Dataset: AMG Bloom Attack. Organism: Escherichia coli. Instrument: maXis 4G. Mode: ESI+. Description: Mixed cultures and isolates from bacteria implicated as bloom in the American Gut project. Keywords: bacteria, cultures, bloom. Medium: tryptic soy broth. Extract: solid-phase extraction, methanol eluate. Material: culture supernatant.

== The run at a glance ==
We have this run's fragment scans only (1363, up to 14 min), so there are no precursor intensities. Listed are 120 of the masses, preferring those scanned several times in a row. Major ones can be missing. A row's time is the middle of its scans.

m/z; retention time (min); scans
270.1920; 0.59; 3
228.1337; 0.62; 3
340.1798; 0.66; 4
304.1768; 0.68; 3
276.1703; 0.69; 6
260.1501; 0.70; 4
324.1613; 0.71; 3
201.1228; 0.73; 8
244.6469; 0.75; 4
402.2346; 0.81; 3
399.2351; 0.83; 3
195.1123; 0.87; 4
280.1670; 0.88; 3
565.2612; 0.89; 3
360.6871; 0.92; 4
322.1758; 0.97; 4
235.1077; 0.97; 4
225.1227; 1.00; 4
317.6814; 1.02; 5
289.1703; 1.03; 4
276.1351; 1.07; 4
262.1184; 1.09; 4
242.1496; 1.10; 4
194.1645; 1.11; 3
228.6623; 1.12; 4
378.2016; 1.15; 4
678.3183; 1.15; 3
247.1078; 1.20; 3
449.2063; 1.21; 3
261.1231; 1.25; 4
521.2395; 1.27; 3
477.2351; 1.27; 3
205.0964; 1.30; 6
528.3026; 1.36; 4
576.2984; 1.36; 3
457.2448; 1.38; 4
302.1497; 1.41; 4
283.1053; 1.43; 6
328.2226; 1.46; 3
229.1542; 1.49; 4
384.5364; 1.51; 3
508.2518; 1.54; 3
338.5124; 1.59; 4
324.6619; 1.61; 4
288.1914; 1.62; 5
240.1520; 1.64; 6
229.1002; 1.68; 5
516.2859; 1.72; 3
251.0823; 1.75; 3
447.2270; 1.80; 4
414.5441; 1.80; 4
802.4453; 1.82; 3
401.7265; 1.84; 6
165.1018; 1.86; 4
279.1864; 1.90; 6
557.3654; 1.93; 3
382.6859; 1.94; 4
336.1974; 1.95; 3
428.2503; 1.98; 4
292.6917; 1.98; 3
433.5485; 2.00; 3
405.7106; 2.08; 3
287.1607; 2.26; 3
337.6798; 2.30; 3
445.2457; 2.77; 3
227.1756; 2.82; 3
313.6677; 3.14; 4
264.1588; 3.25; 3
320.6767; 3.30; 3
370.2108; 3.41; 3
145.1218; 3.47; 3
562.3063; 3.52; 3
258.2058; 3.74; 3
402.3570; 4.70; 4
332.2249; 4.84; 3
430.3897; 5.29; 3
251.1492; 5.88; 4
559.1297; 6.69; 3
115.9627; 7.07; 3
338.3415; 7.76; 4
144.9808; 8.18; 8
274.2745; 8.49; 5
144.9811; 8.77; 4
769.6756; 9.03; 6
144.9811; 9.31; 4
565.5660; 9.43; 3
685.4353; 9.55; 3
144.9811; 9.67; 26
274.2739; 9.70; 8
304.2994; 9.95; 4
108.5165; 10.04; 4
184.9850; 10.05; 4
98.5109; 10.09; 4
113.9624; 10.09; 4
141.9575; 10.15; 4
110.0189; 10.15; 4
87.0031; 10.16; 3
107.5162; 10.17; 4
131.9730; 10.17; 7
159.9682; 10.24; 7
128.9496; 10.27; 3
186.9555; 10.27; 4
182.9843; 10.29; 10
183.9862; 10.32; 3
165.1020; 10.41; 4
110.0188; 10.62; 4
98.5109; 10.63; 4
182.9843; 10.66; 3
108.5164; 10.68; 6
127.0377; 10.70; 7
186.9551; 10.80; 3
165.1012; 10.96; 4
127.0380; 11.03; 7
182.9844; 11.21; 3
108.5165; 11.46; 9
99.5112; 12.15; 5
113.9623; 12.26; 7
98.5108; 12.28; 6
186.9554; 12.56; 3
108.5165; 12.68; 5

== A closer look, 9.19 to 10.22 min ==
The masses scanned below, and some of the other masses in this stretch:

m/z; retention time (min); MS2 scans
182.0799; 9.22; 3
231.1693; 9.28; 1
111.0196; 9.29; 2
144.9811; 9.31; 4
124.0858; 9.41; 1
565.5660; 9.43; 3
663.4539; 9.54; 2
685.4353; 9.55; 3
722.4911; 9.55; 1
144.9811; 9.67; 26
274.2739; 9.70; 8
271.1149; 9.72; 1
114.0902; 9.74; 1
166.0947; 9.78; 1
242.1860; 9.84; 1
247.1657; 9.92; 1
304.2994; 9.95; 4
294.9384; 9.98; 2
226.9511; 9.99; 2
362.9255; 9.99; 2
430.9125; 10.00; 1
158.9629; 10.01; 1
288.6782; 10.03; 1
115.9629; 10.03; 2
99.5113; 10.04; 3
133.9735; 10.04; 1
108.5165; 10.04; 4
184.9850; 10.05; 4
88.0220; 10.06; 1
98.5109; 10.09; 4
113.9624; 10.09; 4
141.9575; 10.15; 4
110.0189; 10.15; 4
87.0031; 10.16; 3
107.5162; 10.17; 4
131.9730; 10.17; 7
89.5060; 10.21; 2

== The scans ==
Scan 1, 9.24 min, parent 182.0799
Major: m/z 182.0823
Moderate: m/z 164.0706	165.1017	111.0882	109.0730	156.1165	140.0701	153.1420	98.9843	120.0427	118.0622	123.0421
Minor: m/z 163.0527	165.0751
Ion formula probably C9H12NO3+. This scan alone may not settle the call.

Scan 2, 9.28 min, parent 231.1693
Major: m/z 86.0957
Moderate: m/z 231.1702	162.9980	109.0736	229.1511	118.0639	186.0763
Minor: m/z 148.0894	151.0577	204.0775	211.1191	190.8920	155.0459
Likely ValylIsoleucine, CCC(C)C(NC(=O)C(N)C(C)C)C(=O)O or a close isomer (C11H22N2O3, [M+H]+). Class: Carboxylic acids and derivatives. This scan alone may not settle the call.
Peak assignments: 231.1702 = C11H23N2O3+ (precursor); 118.0639 = C8H8N+; 86.0957 = C5H12N+

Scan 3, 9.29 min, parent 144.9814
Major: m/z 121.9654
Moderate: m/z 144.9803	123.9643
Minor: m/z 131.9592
Likely inorganic or metal-containing ion.

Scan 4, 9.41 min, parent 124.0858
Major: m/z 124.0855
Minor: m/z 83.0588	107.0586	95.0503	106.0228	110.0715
Ion formula probably C6H10N3+.
Peak assignments: 124.0855 = C6H10N3+ (precursor); 110.0715 = C5H8N3+; 107.0586 = C6H7N2+; 83.0588 = C4H7N2+

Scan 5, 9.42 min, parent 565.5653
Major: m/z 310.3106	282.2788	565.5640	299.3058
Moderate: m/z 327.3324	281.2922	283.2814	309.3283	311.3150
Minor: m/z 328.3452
Likely N-[2-(hexadecanoylamino)ethyl]octadecanamide, CCCCCCCCCCCCCCCCCC(=O)NCCNC(=O)CCCCCCCCCCCCCCC or a close isomer (C36H72N2O2, [M+H]+). Class: Fatty Acyls.
Peak assignments: 310.3106 = C20H40NO+; 309.3283 = C20H41N2+; 299.3058 = C18H39N2O+; 282.2788 = C18H36NO+; 281.2922 = C18H37N2+

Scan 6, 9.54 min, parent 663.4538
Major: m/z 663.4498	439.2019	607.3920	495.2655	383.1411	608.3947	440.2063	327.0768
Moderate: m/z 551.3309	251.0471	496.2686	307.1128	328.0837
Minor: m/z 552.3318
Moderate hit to Tris(2,4-di-tert-butylphenyl)phosphate, CC(C)(C)c1ccc(OP(=O)(Oc2ccc(C(C)(C)C)cc2C(C)(C)C)Oc2ccc(C(C)(C)C)cc2C(C)(C)C)c(C(C)(C)C)c1; C42H63O4P as [M+H]+. The formula is firmer than the structure. Belongs to Organic acids and derivatives > Organic phosphoric acids and derivatives.
Peak assignments: 663.4498 = C42H64O4P+ (precursor); 607.3920 = C38H56O4P+; 551.3309 = C34H48O4P+; 495.2655 = C30H40O4P+; 439.2019 = C26H32O4P+; 383.1411 = C22H24O4P+

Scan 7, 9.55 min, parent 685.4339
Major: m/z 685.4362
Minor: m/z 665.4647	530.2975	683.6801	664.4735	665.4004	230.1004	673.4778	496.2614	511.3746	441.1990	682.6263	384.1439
Elutes with scan 6, and the two masses fit one molecule, C42H63O4P, as [M+H]+ there and [M+Na]+ here. So this ion is probably C42H63NaO4P+.

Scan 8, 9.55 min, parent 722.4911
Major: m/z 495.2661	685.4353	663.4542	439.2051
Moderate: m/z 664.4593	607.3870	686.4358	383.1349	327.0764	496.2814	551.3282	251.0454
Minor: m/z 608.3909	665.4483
Ion formula probably C44H69NO5P+.
Peak assignments: 663.4542 = C42H64O4P+; 607.3870 = C38H56O4P+; 551.3282 = C34H48O4P+; 495.2661 = C30H40O4P+; 439.2051 = C26H32O4P+; 251.0454 = C12H12O4P+

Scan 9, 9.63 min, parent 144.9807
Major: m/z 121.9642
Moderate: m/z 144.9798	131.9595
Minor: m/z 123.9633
Likely inorganic or metal-containing ion.

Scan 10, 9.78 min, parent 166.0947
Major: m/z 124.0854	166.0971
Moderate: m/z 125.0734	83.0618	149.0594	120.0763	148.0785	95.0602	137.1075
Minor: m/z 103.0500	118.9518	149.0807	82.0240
Small ions: 83.0618 C4H7N2+.

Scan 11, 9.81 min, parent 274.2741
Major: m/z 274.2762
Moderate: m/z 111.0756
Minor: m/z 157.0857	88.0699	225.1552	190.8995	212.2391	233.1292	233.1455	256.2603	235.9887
C16H36NO2+; most likely C16H35NO2 as [M+H]+. No structure assigned.

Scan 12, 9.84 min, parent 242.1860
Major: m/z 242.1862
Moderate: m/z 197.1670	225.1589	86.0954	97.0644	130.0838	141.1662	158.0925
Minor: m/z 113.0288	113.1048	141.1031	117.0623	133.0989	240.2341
Ion formula probably C12H24N3O2+. This scan alone may not settle the call.

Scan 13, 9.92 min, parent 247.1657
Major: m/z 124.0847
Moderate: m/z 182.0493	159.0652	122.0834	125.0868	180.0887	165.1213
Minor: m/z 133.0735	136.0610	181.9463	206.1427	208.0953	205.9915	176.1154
The ion is C12H19N6+. This scan alone may not settle the call. Some main peaks are unassigned, so the spectrum may be mixed.

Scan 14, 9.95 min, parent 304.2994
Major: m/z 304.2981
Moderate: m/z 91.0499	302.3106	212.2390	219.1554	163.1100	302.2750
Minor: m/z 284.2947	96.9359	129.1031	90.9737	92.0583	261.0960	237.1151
Ion formula probably C21H38N+.

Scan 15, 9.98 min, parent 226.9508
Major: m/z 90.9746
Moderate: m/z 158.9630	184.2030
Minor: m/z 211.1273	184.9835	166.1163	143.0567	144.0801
Likely salt cluster ion.

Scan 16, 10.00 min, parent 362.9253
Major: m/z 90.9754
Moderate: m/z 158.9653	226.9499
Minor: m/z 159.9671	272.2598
Likely salt cluster ion.

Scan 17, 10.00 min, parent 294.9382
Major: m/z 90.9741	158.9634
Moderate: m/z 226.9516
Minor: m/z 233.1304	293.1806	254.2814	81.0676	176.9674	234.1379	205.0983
Likely salt cluster ion.

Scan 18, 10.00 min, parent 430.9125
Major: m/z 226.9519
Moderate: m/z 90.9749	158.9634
Likely salt cluster ion.

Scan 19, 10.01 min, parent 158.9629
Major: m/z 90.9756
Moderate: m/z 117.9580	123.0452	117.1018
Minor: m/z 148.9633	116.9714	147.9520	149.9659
Likely salt cluster ion.

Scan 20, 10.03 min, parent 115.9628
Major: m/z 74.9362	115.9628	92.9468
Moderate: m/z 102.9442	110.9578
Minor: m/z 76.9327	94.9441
Likely inorganic or metal-containing ion.

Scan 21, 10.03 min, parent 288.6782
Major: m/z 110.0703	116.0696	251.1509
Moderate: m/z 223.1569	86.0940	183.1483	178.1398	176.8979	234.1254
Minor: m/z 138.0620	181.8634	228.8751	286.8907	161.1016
Not annotated.

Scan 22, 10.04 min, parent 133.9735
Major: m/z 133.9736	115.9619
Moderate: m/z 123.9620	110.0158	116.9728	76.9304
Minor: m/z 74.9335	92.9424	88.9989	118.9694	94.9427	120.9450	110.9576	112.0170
Ion formula probably C3H4NOS2+. This scan alone may not settle the call.

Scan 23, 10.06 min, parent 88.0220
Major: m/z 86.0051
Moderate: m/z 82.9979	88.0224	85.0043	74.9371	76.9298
Ion formula probably C3H6NS+. This scan alone may not settle the call.

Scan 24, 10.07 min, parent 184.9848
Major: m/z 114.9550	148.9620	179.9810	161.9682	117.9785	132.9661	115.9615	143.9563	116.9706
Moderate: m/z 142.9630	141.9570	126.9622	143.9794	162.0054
Likely inorganic or metal-containing ion. This scan alone may not settle the call.

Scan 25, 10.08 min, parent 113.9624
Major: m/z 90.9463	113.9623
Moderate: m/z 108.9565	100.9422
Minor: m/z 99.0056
Likely inorganic or metal-containing ion. This scan alone may not settle the call.

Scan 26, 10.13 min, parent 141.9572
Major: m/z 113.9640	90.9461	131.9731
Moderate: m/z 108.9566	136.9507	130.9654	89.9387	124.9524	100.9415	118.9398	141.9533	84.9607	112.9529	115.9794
Likely inorganic or metal-containing ion.

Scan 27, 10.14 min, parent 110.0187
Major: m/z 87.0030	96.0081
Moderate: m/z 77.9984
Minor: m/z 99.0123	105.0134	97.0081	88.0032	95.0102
Likely inorganic or metal-containing ion.

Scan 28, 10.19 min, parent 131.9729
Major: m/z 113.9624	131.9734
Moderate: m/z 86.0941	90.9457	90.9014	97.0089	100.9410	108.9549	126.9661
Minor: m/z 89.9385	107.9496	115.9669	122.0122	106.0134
Likely inorganic or metal-containing ion.

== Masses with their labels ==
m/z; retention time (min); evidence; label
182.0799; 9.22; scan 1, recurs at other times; tentatively C9H12NO3+ (perhaps background, or a peak's tail)
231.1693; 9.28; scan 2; likely ValylIsoleucine or an isomer, C11H22N2O3 [M+H]+
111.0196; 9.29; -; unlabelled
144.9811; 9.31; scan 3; probably an inorganic or metal-containing ion
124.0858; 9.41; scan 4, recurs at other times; tentatively C6H10N3+ (perhaps background, or a peak's tail)
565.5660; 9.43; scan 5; likely N-[2-(hexadecanoylamino)ethyl]octadecanamide or an isomer, C36H72N2O2 [M+H]+, usually a lab contaminant
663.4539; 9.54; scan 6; tentatively Tris(2,4-di-tert-butylphenyl)phosphate or an isomer, C42H63O4P [M+H]+, usually a lab contaminant
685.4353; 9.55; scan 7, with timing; probably [M+Na]+ of the molecule that gives 663.4539 (tentatively Tris(2,4-di-tert-butylphenyl)phosphate or an isomer), usually a lab contaminant
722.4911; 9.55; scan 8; tentatively C44H69NO5P+
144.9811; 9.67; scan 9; probably an inorganic or metal-containing ion
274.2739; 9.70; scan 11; probably C16H35NO2 [M+H]+
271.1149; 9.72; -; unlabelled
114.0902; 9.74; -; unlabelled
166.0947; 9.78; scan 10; unlabelled
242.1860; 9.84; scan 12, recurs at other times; tentatively C12H24N3O2+ (perhaps background, or a peak's tail)
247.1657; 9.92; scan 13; probably C12H19N6+ (the spectrum may be mixed)
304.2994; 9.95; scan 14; tentatively C21H38N+
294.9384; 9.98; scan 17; probably a salt cluster ion
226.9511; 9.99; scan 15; probably a salt cluster ion
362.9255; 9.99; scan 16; probably a salt cluster ion
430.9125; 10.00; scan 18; probably a salt cluster ion
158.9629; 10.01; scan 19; probably a salt cluster ion
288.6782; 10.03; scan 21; unlabelled
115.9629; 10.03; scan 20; probably an inorganic or metal-containing ion
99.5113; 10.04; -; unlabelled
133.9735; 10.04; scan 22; tentatively C3H4NOS2+
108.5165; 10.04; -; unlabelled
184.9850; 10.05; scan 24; probably an inorganic or metal-containing ion
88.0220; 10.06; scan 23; tentatively C3H6NS+
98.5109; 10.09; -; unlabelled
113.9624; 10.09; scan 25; probably an inorganic or metal-containing ion
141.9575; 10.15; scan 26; probably an inorganic or metal-containing ion
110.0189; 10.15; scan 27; probably an inorganic or metal-containing ion
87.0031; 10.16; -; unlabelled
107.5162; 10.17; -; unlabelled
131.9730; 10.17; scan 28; probably an inorganic or metal-containing ion
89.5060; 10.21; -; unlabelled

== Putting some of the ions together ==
- At 9.54 min, 2 masses probably come from one molecule, tentatively Tris(2,4-di-tert-butylphenyl)phosphate or an isomer (C42H63O4P), usually a lab contaminant: 663.4539 [M+H]+ and 685.4353 [M+Na]+.